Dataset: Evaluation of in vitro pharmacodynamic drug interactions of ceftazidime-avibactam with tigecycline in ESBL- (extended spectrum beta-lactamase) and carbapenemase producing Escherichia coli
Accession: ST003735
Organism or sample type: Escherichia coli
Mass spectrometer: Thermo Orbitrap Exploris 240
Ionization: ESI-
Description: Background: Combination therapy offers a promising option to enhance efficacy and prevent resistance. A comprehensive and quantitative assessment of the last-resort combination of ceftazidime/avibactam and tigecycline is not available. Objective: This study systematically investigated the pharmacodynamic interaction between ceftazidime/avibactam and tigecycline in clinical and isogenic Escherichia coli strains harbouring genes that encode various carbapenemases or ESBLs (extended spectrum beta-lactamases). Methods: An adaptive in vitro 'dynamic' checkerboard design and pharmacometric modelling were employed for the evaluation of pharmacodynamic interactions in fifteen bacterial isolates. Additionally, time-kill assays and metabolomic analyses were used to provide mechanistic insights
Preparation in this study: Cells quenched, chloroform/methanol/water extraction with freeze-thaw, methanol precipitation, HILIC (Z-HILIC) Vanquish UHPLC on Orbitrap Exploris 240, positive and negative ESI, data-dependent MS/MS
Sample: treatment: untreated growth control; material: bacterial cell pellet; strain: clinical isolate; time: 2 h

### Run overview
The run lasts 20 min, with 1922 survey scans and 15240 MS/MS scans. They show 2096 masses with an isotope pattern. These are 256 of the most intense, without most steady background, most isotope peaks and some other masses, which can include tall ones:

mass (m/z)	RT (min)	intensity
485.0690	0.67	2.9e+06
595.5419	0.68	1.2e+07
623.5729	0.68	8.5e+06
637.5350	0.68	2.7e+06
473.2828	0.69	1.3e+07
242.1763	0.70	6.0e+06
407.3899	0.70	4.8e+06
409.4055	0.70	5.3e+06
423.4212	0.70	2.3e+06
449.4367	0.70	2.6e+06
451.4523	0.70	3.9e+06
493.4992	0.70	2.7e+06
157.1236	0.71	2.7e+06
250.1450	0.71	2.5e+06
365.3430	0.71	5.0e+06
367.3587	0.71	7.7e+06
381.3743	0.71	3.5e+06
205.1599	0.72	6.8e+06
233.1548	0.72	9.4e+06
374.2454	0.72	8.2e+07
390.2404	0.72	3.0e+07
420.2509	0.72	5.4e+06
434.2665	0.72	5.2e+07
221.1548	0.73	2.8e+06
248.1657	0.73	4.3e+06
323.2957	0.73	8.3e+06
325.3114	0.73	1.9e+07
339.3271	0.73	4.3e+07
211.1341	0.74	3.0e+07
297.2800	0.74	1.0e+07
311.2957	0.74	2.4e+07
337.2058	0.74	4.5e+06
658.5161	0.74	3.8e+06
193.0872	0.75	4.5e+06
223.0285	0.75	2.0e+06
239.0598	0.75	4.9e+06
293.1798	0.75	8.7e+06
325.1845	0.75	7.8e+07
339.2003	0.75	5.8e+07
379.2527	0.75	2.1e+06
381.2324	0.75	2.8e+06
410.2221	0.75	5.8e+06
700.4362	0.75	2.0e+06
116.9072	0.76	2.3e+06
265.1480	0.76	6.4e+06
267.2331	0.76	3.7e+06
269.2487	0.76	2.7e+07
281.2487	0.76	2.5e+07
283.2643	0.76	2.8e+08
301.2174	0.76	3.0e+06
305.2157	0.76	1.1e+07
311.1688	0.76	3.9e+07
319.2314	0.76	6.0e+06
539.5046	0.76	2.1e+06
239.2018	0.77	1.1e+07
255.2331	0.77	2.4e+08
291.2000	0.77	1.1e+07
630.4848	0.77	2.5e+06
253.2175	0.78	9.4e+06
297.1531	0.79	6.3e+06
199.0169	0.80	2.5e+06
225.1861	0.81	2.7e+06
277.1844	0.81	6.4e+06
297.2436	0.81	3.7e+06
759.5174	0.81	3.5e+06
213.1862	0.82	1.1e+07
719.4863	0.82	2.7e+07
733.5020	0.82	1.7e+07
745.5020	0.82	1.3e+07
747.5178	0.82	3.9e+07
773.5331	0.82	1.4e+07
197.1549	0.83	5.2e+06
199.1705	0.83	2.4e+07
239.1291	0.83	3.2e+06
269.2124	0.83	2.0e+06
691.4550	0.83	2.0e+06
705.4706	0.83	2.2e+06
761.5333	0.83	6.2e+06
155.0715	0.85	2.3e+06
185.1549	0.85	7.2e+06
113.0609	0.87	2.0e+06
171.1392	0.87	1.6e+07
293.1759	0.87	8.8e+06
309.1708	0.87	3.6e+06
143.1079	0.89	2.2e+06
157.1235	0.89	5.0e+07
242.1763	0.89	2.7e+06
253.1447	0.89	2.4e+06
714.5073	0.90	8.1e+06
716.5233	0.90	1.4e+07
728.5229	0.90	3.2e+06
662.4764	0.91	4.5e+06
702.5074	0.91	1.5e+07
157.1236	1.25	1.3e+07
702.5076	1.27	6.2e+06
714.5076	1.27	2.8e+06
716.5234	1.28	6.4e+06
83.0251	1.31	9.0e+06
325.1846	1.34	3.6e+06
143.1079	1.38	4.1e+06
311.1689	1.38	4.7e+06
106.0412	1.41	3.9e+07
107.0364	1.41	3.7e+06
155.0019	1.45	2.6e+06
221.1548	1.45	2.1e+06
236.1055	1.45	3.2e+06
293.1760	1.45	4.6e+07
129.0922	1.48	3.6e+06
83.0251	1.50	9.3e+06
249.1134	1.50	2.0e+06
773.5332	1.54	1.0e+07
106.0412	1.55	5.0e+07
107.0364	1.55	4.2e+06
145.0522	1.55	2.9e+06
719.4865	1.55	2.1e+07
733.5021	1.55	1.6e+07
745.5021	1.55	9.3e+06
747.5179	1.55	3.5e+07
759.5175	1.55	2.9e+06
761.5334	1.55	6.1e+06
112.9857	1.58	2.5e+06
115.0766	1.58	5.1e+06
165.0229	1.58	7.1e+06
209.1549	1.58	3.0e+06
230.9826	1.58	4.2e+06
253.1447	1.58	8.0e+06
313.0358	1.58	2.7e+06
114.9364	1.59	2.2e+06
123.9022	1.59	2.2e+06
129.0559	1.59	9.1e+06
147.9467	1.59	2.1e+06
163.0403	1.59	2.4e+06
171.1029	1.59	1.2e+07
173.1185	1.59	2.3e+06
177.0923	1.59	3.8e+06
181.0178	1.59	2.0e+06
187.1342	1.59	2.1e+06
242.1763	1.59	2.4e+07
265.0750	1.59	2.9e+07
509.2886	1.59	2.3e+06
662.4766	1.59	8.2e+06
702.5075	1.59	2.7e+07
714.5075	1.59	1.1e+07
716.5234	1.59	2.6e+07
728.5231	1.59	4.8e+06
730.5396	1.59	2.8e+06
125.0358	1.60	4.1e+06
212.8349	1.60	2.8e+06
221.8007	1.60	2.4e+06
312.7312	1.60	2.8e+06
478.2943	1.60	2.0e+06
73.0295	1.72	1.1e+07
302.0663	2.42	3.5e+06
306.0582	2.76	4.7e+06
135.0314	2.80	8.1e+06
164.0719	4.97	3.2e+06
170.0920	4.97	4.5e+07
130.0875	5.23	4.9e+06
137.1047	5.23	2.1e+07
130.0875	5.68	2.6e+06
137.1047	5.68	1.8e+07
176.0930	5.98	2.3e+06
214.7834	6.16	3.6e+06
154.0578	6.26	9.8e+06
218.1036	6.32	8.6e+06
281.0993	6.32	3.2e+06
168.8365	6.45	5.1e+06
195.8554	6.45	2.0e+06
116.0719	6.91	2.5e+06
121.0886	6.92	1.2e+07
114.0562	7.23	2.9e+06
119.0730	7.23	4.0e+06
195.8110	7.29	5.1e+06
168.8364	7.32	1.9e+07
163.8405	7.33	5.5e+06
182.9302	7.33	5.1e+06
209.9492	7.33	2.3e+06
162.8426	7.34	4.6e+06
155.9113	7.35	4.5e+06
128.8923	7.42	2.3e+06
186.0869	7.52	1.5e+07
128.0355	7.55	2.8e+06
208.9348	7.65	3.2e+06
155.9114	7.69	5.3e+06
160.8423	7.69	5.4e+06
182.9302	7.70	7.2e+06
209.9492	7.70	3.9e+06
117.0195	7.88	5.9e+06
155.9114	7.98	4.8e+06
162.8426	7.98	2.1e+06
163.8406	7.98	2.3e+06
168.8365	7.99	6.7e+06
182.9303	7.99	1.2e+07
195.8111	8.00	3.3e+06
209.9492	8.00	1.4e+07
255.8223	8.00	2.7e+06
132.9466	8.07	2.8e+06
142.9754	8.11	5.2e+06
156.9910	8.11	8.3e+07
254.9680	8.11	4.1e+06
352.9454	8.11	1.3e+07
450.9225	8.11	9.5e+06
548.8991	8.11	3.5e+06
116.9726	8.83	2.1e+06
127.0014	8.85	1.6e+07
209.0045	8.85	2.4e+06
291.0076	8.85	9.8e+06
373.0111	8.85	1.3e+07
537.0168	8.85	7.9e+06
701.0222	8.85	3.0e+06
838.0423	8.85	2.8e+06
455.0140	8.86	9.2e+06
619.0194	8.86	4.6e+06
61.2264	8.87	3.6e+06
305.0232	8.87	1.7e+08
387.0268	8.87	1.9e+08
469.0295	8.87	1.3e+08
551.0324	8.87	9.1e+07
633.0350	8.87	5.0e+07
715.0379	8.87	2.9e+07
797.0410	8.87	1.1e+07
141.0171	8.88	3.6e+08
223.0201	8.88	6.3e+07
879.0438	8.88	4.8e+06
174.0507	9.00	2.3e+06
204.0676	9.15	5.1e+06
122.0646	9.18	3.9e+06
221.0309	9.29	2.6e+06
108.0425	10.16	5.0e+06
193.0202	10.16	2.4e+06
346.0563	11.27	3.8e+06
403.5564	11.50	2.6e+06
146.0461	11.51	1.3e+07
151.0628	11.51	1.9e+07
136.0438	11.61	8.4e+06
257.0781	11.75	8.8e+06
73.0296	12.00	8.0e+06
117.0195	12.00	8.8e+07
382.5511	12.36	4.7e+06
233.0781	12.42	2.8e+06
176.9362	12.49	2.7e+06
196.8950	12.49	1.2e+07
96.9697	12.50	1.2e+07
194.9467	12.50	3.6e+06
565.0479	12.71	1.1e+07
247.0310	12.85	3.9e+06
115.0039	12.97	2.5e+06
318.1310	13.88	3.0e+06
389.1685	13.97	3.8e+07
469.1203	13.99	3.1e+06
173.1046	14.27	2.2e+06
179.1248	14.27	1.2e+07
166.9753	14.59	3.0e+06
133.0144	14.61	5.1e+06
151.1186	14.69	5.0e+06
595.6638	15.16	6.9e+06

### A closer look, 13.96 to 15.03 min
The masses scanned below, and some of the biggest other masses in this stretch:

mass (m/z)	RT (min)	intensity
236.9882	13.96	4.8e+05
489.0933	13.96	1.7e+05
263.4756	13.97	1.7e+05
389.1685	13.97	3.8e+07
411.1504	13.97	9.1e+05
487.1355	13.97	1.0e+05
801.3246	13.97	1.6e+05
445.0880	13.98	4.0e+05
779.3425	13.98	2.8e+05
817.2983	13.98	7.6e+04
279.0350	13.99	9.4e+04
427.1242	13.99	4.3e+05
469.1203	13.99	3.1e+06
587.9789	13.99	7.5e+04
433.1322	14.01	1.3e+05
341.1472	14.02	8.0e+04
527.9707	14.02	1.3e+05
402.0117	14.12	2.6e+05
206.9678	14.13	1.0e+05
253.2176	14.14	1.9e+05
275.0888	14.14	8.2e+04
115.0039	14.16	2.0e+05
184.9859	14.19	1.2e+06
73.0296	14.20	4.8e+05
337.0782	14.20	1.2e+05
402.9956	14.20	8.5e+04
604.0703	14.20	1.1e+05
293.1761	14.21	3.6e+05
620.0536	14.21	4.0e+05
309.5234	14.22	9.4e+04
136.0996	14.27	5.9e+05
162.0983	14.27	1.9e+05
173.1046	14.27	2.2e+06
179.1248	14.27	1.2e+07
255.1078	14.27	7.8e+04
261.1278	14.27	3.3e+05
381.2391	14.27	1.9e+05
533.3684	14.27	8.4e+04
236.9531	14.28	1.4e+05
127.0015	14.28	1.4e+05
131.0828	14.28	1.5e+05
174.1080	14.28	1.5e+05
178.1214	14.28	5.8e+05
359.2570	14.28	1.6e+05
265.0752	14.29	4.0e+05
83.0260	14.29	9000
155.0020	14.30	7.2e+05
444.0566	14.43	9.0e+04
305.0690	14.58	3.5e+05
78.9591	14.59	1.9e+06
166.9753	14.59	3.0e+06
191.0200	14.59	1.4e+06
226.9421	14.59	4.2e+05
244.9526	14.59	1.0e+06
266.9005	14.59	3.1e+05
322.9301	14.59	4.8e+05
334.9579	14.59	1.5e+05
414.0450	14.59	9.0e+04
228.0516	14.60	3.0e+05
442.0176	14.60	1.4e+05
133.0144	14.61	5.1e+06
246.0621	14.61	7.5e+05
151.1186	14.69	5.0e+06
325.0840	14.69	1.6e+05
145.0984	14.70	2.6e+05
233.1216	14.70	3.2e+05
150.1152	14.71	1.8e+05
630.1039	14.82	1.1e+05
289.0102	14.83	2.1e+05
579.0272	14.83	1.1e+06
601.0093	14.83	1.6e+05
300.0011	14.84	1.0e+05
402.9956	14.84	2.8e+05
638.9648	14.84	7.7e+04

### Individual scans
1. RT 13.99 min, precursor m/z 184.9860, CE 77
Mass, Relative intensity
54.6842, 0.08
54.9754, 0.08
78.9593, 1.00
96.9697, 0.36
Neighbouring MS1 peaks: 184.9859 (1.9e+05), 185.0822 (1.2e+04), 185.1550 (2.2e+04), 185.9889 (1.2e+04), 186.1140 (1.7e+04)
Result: Likely formula C3H7O7P ([M-H]-, ion C3H6O7P-). Confidence 0.96.
Candidates for C3H7O7P [M-H]-, with the chance of each: 3-phosphoglyceric acid, O=C(O)C(O)COP(=O)(O)O, p=48% | 2-phosphoglyceric acid, O=C(O)C(CO)OP(=O)(O)O, p=27% | something else, p=25%
Peak formulas, by exact mass: 96.9697 = H2O4P- | 78.9593 = O3P-

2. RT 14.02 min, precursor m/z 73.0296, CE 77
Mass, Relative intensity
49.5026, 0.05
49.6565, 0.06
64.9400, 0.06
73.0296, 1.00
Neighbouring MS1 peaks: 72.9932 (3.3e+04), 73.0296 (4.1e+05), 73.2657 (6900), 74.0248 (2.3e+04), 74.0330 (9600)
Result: The ion is C3H5O2-. A better scan would help confirm this.

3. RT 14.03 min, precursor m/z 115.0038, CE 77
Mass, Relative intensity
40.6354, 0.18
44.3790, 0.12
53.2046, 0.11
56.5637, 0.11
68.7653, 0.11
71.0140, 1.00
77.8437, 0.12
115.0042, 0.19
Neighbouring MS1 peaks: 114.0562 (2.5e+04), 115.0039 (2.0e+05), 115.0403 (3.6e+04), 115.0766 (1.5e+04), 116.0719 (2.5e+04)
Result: Likely formula C4H4O4 ([M-H]-, ion C4H3O4-). A better scan would help confirm this. Confidence 0.91.
Candidates for C4H4O4 [M-H]-, with the chance of each: Fumaric acid, O=C(O)C=CC(=O)O, p=37% | 2-methyl-3-oxooxirane-2-carboxylic acid, CC1(C(=O)O)OC1=O, p=5% | 3-hydroxy-4-oxobut-2-enoic acid, O=CC(O)=CC(=O)O, p=5% | something else, p=53%
Peak formulas, by exact mass: 115.0042 = precursor | 71.0140 = C3H3O2-

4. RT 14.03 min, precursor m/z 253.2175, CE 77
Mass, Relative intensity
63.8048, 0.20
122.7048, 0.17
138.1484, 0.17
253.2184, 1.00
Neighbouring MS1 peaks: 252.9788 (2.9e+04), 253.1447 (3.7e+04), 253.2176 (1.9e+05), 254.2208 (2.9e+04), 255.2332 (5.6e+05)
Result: The ion is C16H29O2-. A better scan would help confirm this.

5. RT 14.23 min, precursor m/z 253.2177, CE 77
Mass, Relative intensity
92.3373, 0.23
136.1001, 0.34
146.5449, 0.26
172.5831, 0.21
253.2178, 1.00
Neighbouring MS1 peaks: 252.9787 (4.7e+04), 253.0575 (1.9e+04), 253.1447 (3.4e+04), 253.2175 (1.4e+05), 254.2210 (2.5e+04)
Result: The ion is C16H29O2-. A better scan would help confirm this. Much of the strong signal is not assigned to this ion.

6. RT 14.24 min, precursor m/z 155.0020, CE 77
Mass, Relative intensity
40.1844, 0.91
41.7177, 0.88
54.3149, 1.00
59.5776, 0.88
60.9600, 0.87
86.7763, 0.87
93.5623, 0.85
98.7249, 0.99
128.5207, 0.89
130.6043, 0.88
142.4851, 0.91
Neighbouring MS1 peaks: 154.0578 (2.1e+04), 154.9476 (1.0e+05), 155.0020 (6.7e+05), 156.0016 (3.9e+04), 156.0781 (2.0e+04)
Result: Tentative composition C3H7O5S-. A better scan would help confirm this. Much of the strong signal is not assigned to this ion.

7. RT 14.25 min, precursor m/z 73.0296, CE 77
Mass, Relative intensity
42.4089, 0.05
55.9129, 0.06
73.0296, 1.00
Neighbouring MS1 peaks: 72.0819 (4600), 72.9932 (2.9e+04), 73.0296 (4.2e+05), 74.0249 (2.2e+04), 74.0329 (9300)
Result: Tentative composition C3H5O2-. A better scan would help confirm this.

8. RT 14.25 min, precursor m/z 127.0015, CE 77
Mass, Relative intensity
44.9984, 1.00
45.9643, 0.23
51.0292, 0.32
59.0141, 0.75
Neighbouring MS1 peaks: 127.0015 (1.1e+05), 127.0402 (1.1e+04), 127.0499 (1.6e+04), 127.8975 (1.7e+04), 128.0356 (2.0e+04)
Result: Probably not a sample metabolite as such: salt cluster ion, C3H4O4Na-. Confidence 0.96.

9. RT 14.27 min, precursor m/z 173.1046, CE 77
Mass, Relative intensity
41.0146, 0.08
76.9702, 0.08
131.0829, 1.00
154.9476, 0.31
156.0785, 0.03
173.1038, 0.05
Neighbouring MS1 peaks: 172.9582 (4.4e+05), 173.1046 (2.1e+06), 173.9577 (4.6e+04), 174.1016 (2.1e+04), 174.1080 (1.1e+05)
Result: [M-H]- of C6H14N4O2, probably Arginine, NC(N)=NCCCC(N)C(=O)O. Confidence 0.89.
Candidates for C6H14N4O2 [M-H]-, with the chance of each: Arginine, NC(N)=NCCCC(N)C(=O)O, p=89% | something else, p=11%
Peak formulas, by exact mass: 173.1038 = precursor | 131.0829 = C5H11N2O2-

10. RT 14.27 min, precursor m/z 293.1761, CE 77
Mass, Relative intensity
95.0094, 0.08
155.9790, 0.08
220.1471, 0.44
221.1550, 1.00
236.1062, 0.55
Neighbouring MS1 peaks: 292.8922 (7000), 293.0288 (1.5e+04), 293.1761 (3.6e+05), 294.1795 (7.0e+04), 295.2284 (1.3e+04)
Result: Tentative formulas, best first: C17H25O4- 0.87.

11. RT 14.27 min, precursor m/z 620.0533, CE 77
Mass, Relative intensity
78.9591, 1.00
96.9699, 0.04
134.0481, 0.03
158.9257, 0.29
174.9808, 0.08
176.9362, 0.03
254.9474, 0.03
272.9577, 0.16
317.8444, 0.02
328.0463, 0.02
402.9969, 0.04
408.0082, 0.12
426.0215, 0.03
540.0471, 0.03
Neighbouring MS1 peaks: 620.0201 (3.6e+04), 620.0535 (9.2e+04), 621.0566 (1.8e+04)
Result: Tentatively CC(=O)NC1C(OP(=O)(O)OP(=O)(O)OCC2OC(n3ccc(=O)[nH]c3=O)C(O)C2O)OC(C(=O)O)C(O)C1O (C17H25N3O18P2, [M-H]-). Confidence 0.65.
Candidates for C17H25N3O18P2 [M-H]-, with the chance of each: CC(=O)NC1C(OP(=O)(O)OP(=O)(O)OCC2OC(n3ccc(=O)[nH]c3=O)C(O)C2O)OC(C(=O)O)C(O)C1O, p=65% | CC(=O)NC1C(O)OC(C(=O)OP(=O)(O)OP(=O)(O)OCC2OC(n3ccc(=O)[nH]c3=O)C(O)C2O)C(O)C1O, p=5% | CC(=O)NC1C(O)OC(C(=O)OC2C(COP(=O)(O)OP(=O)(O)O)OC(n3ccc(=O)[nH]c3=O)C2O)C(O)C1O, p=4% | something else, p=26%
Peak formulas, by exact mass: 174.9808 = C5H4O5P- | 78.9591 = O3P-

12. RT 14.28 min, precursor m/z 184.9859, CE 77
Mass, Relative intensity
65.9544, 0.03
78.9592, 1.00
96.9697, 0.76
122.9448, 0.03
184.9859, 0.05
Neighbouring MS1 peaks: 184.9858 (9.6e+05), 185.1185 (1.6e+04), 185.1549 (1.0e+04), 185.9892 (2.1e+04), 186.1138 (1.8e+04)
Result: Tentatively 3-phosphoglyceric acid, O=C(O)C(O)COP(=O)(O)O or a related isomer (C3H7O7P, [M-H]-). Confidence 0.52.
Candidates for C3H7O7P [M-H]-, with the chance of each: 3-phosphoglyceric acid, O=C(O)C(O)COP(=O)(O)O, p=41% | 2-phosphoglyceric acid, O=C(O)C(CO)OP(=O)(O)O, p=13% | something else, p=46%
Peak formulas, by exact mass: 184.9859 = precursor | 96.9697 = H2O4P- | 78.9592 = O3P-

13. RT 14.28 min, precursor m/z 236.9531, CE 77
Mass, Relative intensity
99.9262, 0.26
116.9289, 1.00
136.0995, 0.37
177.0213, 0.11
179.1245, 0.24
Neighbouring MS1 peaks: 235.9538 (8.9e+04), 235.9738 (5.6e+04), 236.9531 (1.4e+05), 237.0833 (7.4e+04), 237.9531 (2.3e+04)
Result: Likely inorganic or metal-containing ion. A better scan would help confirm this. Confidence 0.78.

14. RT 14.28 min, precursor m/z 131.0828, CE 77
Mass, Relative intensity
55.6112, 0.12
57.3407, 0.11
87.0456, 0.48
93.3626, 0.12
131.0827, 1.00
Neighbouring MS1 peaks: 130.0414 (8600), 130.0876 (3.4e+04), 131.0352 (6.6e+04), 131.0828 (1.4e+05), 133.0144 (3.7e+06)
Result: Comes out with scan 9, which has this ion among its fragments, so it may be a piece formed before the scan. Going by this scan only: Likely formula C5H12N2O2 ([M-H]-, ion C5H11N2O2-). A better scan would help confirm this. Confidence 0.83.
Peak formulas, by exact mass: 131.0827 = precursor | 87.0456 = C4H7O2-

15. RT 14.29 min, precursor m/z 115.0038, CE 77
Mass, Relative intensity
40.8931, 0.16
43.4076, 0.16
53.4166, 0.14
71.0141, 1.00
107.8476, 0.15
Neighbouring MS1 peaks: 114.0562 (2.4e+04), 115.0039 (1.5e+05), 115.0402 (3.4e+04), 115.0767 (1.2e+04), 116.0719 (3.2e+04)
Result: Likely formula C4H4O4 ([M-H]-, ion C4H3O4-). A better scan would help confirm this. Confidence 0.86.
Candidates for C4H4O4 [M-H]-, with the chance of each: Fumaric acid, O=C(O)C=CC(=O)O, p=37% | 2-methyl-3-oxooxirane-2-carboxylic acid, CC1(C(=O)O)OC1=O, p=5% | 3-hydroxy-4-oxobut-2-enoic acid, O=CC(O)=CC(=O)O, p=5% | something else, p=53%
Peak formulas, by exact mass: 71.0141 = C3H3O2-

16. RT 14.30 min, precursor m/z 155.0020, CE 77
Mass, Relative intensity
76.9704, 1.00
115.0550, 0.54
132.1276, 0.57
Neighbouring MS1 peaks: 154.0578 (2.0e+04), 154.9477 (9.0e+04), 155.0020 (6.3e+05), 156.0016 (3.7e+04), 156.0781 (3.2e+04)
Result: Tentative composition C3H7O5S-.

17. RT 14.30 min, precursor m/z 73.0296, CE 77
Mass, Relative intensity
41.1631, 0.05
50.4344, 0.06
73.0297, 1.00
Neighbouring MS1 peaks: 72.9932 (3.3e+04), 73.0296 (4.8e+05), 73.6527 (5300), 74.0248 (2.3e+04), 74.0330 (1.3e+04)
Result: The ion is C3H5O2-. A better scan would help confirm this.

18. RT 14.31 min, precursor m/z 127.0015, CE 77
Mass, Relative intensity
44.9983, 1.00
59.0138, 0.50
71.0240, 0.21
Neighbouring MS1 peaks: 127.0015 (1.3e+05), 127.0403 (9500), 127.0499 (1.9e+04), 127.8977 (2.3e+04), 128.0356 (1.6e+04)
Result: Probably not a sample metabolite as such: salt cluster ion, C3H4O4Na-. A better scan would help confirm this. Confidence 0.94.

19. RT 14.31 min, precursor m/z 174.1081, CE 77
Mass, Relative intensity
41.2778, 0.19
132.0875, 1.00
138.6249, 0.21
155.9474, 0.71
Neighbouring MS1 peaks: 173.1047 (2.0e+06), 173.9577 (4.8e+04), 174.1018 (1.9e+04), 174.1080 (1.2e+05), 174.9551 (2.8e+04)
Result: Tentative composition C6H13N4O2-. What was isolated is the M+1 isotope of that ion.

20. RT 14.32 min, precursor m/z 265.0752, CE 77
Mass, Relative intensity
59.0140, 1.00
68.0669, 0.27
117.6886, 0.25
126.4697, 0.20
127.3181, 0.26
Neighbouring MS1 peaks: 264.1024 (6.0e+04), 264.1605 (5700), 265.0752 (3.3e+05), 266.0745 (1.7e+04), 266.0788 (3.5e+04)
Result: The ion is C10H17O6S-. A better scan would help confirm this. Confidence 0.90.
Peak formulas, by exact mass: 59.0140 = C2H3O2-

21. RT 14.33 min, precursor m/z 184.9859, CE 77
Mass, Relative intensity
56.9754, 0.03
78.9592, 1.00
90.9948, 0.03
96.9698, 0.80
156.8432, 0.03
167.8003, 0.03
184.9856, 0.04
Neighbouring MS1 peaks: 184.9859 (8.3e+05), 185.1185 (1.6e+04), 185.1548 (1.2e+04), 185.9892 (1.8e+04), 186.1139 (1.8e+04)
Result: Tentatively 2-phosphoglyceric acid, O=C(O)C(CO)OP(=O)(O)O or a related isomer (C3H7O7P, [M-H]-). Confidence 0.50.
Peak formulas, by exact mass: 184.9856 = precursor | 96.9698 = H2O4P- | 78.9592 = O3P-

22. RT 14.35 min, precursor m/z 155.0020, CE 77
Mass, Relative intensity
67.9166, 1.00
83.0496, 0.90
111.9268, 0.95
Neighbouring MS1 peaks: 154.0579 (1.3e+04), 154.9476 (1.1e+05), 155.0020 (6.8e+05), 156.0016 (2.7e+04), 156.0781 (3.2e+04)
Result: Tentative composition C3H7O5S-. A better scan would help confirm this.

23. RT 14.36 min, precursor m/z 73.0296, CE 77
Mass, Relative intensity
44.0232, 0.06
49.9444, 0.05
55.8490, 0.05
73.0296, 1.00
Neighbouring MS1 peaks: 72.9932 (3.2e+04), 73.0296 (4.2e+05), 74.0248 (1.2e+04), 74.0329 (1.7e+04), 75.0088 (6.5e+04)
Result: Tentative composition C3H5O2-. A better scan would help confirm this.

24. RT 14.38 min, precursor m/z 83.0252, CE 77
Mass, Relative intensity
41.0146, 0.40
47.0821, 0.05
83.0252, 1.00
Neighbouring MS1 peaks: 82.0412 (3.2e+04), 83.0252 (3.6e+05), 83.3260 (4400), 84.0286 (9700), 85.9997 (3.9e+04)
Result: The ion is C3H3N2O-. A better scan would help confirm this. Confidence 0.98.
Candidates for C3H4N2O [M-H]-, with the chance of each: 1,3-Dihydroimidazol-2-one, O=c1[nH]cc[nH]1, p=26% | Cyanoacetamide, N#CCC(N)=O, p=4% | 4H-1,3-oxazol-5-imine, N=C1CN=CO1, p=4% | something else, p=66%

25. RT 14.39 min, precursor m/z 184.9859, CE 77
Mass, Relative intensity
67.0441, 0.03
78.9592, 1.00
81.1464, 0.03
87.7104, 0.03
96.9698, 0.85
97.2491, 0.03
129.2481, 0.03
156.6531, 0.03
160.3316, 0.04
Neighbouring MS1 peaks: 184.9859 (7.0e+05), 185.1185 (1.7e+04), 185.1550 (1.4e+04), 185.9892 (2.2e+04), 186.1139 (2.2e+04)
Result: Tentatively 3-phosphoglyceric acid, O=C(O)C(O)COP(=O)(O)O or a related isomer (C3H7O7P, [M-H]-). Confidence 0.52.
Candidates for C3H7O7P [M-H]-, with the chance of each: 3-phosphoglyceric acid, O=C(O)C(O)COP(=O)(O)O, p=41% | 2-phosphoglyceric acid, O=C(O)C(CO)OP(=O)(O)O, p=29% | (3-hydroperoxy-2-oxopropyl) dihydrogen phosphate, O=C(COO)COP(=O)(O)O, p=5% | something else, p=25%
Peak formulas, by exact mass: 96.9698 = H2O4P- | 78.9592 = O3P-

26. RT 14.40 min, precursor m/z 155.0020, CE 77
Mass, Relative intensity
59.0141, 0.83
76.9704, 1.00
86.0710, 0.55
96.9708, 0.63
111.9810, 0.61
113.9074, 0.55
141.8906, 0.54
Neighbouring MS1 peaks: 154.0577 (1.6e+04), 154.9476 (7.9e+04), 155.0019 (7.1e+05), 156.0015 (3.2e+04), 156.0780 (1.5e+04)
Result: Tentative composition C3H7O5S-.

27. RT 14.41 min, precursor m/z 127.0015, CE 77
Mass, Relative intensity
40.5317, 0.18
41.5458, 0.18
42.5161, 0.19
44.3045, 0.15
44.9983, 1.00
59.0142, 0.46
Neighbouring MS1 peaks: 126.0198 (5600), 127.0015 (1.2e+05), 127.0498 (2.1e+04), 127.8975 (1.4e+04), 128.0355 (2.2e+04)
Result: Probably not a sample metabolite as such: salt cluster ion, C3H4O4Na-. Confidence 0.97.

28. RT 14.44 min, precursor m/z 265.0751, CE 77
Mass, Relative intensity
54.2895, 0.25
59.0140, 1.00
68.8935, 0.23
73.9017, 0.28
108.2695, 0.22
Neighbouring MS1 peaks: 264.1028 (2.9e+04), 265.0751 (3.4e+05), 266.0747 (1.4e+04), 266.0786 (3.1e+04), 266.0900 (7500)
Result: Tentative composition C10H17O6S-. Confidence 0.71.
Peak formulas, by exact mass: 59.0140 = C2H3O2-

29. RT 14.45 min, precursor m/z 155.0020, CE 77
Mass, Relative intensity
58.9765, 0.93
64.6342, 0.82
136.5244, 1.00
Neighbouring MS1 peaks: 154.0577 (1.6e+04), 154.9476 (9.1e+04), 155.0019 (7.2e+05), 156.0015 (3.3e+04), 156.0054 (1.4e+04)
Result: Tentative composition C3H7O5S-. A better scan would help confirm this.

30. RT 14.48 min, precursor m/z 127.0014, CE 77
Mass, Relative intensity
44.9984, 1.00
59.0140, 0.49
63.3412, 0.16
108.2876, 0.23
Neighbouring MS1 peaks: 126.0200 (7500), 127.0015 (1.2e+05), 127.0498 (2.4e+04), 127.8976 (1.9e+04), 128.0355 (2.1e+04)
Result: Probably not a sample metabolite as such: salt cluster ion, C3H4O4Na-. Confidence 0.97.

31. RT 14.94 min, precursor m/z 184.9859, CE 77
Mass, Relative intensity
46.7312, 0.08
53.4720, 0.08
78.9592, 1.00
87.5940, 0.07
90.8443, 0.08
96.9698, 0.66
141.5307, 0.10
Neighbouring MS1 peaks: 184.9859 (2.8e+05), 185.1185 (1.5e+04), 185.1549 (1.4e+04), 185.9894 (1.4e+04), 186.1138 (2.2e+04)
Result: Tentatively 3-phosphoglyceric acid, O=C(O)C(O)COP(=O)(O)O (C3H7O7P, [M-H]-). Confidence 0.59.
Candidates for C3H7O7P [M-H]-, with the chance of each: 3-phosphoglyceric acid, O=C(O)C(O)COP(=O)(O)O, p=59% | 2-phosphoglyceric acid, O=C(O)C(CO)OP(=O)(O)O, p=22% | phosphono 2,3-dihydroxypropanoate, O=C(OP(=O)(O)O)C(O)CO, p=3% | something else, p=16%
Peak formulas, by exact mass: 96.9698 = H2O4P- | 78.9592 = O3P-

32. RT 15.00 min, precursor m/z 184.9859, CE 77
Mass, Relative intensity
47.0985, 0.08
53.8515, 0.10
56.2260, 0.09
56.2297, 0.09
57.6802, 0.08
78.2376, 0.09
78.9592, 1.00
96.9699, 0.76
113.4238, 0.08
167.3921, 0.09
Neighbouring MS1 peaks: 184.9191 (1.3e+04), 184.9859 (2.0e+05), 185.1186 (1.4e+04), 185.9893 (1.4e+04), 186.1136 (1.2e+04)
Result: Tentatively 3-phosphoglyceric acid, O=C(O)C(O)COP(=O)(O)O (C3H7O7P, [M-H]-). Confidence 0.59.
Candidates for C3H7O7P [M-H]-, with the chance of each: 3-phosphoglyceric acid, O=C(O)C(O)COP(=O)(O)O, p=59% | 2-phosphoglyceric acid, O=C(O)C(CO)OP(=O)(O)O, p=22% | phosphono 2,3-dihydroxypropanoate, O=C(OP(=O)(O)O)C(O)CO, p=3% | something else, p=16%
Peak formulas, by exact mass: 96.9699 = H2O4P- | 78.9592 = O3P-

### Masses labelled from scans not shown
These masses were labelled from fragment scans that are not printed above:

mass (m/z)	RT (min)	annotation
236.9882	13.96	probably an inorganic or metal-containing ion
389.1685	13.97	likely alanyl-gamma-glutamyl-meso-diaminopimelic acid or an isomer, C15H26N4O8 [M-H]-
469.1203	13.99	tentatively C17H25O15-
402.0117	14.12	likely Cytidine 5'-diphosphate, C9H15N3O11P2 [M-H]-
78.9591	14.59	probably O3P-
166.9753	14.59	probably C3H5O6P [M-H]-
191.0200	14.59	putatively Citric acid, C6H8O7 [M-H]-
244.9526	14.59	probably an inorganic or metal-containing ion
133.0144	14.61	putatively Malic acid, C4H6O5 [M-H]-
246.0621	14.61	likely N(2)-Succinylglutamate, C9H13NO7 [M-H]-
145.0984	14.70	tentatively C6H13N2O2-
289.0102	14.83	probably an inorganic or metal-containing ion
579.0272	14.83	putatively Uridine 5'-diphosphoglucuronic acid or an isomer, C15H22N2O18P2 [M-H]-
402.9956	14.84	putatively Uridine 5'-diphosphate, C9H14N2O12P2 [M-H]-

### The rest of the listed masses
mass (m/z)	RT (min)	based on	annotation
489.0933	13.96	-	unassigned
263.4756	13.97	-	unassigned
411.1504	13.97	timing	probably [M+Na-2H]- of the molecule that gives 389.1685 (C15H26N4O8)
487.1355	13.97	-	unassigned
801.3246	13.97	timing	probably [2M+Na-2H]- of the molecule that gives 389.1685 (C15H26N4O8)
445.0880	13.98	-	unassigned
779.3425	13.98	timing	probably [2M-H]- of the molecule that gives 389.1685 (C15H26N4O8)
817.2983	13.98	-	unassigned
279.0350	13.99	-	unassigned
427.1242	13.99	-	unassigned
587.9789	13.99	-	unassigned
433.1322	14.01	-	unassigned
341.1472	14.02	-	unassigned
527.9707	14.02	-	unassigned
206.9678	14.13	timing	probably [M+Na-2H]- of the molecule that gives 184.9859 (tentatively 3-phosphoglyceric acid or an isomer)
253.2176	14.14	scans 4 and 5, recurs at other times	probably C16H29O2- (perhaps background, or a peak's tail)
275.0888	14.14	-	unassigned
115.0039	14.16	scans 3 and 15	probably C4H4O4 [M-H]-
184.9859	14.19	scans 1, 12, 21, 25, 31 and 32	tentatively 3-phosphoglyceric acid or an isomer, C3H7O7P [M-H]-
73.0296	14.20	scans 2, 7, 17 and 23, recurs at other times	probably C3H5O2- (perhaps background, or a peak's tail)
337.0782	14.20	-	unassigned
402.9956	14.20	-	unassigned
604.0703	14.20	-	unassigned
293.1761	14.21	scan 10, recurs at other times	unassigned (perhaps background, or a peak's tail)
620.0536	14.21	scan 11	tentatively CC(=O)NC1C(OP(=O)(O)OP(=O)(O)OCC2OC(n3ccc(=O)[nH]c3=O)C(O)C2O)OC(C(=O)O)C(O)C1O, C17H25N3O18P2 [M-H]-
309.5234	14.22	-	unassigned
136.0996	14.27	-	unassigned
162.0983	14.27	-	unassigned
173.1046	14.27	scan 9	likely Arginine, C6H14N4O2 [M-H]-
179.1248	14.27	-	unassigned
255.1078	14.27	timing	probably [M-H+CH3COONa]- of the molecule that gives 173.1046 (likely Arginine)
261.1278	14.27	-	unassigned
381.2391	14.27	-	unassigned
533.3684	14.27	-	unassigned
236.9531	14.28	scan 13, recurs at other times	probably an inorganic or metal-containing ion (perhaps background, or a peak's tail)
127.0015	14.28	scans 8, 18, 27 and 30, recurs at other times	probably a salt cluster ion (perhaps background, or a peak's tail)
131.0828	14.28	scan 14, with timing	C5H11N2O2-, probably an in-source fragment of the molecule that gives 173.1046 (likely Arginine)
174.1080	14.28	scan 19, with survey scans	probably an isotope peak of 173.1046
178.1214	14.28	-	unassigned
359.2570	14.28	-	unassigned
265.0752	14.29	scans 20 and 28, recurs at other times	probably C10H17O6S- (perhaps background, or a peak's tail)
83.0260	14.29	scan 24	probably C3H3N2O-
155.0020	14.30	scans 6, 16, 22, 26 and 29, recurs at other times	tentatively C3H7O5S- (the spectrum may be mixed) (perhaps background, or a peak's tail)
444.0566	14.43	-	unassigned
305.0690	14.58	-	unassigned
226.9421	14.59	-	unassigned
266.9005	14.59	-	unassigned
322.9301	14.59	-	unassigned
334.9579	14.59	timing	probably [2M-H]- of the molecule that gives 166.9753 (C3H5O6P)
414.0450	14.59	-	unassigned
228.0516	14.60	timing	probably [M-H-H2O]- of the molecule that gives 246.0621 (likely N(2)-Succinylglutamate)
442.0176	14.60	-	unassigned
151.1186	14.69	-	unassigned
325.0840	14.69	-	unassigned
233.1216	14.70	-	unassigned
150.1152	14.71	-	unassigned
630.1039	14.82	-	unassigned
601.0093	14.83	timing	probably [M+Na-2H]- of the molecule that gives 579.0272 (putatively Uridine 5'-diphosphoglucuronic acid or an isomer)
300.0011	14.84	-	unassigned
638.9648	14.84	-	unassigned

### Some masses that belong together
- At 13.97 min, 4 masses probably come from one molecule, likely alanyl-gamma-glutamyl-meso-diaminopimelic acid or an isomer (C15H26N4O8): 389.1685 [M-H]-, 411.1504 [M+Na-2H]-, 779.3425 [2M-H]- and 801.3246 [2M+Na-2H]-.
- At 14.19 min, 2 masses probably come from one molecule, tentatively 3-phosphoglyceric acid or an isomer (C3H7O7P): 184.9859 [M-H]- and 206.9678 [M+Na-2H]-.
- At 14.27 min, 3 masses probably come from one molecule, likely Arginine (C6H14N4O2): 173.1046 [M-H]-, 255.1078 [M-H+CH3COONa]- and 131.0828 fragment.
- At 14.59 min, 2 masses probably come from one molecule, C3H5O6P: 166.9753 [M-H]- and 334.9579 [2M-H]-.
- At 14.61 min, 2 masses probably come from one molecule, likely N(2)-Succinylglutamate (C9H13NO7): 246.0621 [M-H]- and 228.0516 [M-H-H2O]-.
- At 14.83 min, 2 masses probably come from one molecule, putatively Uridine 5'-diphosphoglucuronic acid or an isomer (C15H22N2O18P2): 579.0272 [M-H]- and 601.0093 [M+Na-2H]-.